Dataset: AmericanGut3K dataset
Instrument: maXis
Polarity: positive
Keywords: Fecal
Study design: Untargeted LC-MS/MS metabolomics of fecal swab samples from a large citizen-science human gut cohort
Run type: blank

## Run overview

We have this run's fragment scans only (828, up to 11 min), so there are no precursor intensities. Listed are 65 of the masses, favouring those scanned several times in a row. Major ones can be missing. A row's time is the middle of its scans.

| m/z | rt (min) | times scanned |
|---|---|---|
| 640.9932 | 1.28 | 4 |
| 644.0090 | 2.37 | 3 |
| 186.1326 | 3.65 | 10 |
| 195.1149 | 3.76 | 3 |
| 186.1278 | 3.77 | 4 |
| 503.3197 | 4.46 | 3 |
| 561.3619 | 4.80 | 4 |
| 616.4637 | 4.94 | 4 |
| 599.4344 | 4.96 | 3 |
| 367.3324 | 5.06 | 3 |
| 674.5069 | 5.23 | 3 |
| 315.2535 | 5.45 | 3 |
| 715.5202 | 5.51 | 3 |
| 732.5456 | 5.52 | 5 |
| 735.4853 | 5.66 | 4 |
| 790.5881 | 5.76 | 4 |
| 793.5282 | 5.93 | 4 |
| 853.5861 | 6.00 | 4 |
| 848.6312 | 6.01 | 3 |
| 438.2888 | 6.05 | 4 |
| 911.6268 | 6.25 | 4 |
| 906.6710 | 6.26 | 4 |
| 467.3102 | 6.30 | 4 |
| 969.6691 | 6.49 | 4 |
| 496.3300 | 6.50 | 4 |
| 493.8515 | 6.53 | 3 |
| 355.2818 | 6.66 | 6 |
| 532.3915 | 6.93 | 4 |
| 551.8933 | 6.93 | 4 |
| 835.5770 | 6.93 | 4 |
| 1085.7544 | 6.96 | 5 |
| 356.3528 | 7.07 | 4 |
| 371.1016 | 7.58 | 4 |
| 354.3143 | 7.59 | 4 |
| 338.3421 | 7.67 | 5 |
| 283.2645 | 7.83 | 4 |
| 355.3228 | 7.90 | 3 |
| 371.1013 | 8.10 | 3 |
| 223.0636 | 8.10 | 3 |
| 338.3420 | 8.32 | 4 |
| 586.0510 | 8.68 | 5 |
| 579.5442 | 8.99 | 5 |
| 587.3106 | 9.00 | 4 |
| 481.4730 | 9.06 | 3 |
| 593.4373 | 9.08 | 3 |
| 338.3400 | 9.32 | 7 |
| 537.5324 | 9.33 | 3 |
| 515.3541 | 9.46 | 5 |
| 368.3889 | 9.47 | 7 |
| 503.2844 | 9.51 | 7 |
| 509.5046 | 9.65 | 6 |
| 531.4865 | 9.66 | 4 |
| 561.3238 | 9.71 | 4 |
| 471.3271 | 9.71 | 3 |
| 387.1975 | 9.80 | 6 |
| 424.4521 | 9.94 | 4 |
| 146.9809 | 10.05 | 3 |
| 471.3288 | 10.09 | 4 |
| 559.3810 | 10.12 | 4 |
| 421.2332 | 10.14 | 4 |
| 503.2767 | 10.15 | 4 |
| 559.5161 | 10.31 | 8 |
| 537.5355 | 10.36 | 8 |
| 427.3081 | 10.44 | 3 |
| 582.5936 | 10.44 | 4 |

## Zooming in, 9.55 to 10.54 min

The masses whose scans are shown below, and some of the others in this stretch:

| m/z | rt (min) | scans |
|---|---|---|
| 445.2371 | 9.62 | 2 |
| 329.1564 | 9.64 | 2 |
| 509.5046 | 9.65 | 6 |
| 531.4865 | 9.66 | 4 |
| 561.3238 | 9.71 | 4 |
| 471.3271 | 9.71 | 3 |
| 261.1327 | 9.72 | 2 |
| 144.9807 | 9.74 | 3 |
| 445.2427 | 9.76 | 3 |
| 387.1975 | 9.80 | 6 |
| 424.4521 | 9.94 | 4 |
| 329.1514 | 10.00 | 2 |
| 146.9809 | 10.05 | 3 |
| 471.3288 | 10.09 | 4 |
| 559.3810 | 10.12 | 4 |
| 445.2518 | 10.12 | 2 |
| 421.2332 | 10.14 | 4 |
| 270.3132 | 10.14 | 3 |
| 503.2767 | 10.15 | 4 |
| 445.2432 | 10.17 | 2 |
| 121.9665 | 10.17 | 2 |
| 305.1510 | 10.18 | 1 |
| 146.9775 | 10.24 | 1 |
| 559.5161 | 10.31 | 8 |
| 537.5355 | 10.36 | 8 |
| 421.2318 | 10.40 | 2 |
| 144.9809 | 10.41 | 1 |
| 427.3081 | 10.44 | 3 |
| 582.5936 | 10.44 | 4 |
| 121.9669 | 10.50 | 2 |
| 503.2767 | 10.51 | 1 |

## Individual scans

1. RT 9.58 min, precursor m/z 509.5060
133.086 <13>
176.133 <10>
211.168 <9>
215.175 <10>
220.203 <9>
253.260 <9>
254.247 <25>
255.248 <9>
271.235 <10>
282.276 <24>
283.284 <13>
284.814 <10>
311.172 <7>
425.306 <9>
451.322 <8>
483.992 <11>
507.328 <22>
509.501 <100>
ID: Ion formula probably C32H65N2O2+. This scan alone may not settle the call.

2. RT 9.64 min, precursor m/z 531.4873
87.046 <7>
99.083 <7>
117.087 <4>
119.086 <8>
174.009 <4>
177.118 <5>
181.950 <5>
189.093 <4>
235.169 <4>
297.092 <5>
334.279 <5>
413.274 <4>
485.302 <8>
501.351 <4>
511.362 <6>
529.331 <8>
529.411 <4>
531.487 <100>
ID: Ion formula probably C32H64N2NaO2+. This ion alone may not settle the call.

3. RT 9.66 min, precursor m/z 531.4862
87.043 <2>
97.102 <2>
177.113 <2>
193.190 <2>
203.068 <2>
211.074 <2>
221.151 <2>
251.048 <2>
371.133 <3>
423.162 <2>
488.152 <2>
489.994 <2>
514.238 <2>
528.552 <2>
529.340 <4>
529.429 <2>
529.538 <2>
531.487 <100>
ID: Ion formula probably C32H64N2NaO2+. This ion alone may not settle the call.

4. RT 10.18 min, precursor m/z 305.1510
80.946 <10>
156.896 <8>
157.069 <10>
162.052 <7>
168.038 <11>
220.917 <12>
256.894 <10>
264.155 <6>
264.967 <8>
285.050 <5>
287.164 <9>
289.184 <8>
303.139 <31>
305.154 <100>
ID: Ion formula probably C16H22ClN4+. This scan alone may not settle the call.

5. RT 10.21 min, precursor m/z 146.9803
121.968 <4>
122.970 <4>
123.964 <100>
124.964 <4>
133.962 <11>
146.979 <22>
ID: Likely inorganic or metal-containing ion.

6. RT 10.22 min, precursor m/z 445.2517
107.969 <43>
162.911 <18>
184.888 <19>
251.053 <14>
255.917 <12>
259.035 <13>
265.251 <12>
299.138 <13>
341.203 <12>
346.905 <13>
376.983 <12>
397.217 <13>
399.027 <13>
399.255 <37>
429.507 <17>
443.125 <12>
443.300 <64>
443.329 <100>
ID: Ion formula probably C28H33N2O3+. This scan alone may not settle the call.

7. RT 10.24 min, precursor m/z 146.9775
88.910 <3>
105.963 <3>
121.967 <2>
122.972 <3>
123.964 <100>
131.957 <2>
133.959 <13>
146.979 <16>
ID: Likely inorganic or metal-containing ion.

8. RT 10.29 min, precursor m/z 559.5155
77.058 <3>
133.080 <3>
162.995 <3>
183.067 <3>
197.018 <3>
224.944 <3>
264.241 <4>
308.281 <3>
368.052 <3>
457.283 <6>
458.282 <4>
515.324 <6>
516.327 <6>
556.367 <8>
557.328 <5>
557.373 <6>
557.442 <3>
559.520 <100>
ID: Ion formula probably C34H68N2NaO2+. This ion alone may not settle the call.

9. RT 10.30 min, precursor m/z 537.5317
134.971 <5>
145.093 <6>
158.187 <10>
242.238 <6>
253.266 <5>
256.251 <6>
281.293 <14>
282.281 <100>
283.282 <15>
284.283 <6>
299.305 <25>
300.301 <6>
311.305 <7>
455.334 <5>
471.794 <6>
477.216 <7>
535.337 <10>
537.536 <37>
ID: Ion formula probably C34H69N2O2+. This scan alone may not settle the call.

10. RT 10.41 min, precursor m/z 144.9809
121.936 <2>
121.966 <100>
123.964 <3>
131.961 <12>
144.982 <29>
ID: Likely inorganic or metal-containing ion.

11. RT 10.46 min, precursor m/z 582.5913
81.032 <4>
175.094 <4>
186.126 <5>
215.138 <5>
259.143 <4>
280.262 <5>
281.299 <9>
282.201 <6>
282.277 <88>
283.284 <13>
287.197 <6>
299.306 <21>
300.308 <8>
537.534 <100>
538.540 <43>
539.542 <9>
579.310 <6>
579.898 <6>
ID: Likely N-[2-(hexadecanoylamino)ethyl]octadecanamide, CCCCCCCCCCCCCCCCCC(=O)NCCNC(=O)CCCCCCCCCCCCCCC or a close isomer (C36H72N2O2, [M+NH4]+).
Annotated peaks:
  280.262 = C18H34NO+
  282.277 = C18H36NO+
  299.306 = C18H39N2O+
  537.534 = C34H69N2O2+ loss of C2H7N

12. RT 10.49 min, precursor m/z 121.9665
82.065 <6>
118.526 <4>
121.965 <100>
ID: Likely inorganic or metal-containing ion. This scan alone may not settle the call.

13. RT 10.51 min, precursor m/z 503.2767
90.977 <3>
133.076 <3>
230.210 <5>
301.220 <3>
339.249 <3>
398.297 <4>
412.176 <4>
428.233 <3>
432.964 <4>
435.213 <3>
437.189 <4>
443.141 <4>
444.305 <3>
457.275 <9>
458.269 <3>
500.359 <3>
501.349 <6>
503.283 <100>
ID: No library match. No formula scored well. Losses from the precursor: C5H8 to 435.213. Small ions: 133.076 C8H9N2+.

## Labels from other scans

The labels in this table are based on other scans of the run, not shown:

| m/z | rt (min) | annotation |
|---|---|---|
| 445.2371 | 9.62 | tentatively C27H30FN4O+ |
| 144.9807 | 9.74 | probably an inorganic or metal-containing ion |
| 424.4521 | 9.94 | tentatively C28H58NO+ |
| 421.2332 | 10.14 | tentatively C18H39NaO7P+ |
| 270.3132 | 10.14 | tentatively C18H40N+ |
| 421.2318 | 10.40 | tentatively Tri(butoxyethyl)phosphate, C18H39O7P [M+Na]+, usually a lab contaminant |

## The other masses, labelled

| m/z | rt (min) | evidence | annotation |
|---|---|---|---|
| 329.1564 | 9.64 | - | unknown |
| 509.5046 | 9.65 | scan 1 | tentatively C32H65N2O2+ |
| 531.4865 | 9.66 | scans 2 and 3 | tentatively C32H64N2NaO2+ |
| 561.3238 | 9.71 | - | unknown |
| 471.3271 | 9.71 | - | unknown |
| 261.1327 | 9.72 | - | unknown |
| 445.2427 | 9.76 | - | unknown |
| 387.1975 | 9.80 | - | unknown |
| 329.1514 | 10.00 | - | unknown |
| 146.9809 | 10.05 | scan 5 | probably an inorganic or metal-containing ion |
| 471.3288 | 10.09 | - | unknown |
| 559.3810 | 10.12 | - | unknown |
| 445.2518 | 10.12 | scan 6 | tentatively C28H33N2O3+ |
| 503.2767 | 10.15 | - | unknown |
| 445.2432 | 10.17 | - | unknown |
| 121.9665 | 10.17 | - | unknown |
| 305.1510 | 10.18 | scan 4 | tentatively C16H22ClN4+ |
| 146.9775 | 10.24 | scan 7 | probably an inorganic or metal-containing ion |
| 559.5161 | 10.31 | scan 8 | tentatively C34H68N2NaO2+ |
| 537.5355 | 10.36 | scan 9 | tentatively C34H69N2O2+ |
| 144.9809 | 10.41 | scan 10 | probably an inorganic or metal-containing ion |
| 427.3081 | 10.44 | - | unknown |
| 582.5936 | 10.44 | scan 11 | likely N-[2-(hexadecanoylamino)ethyl]octadecanamide or an isomer, C36H72N2O2 [M+NH4]+, usually a lab contaminant |
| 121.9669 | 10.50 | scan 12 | probably an inorganic or metal-containing ion |
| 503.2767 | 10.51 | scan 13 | unknown |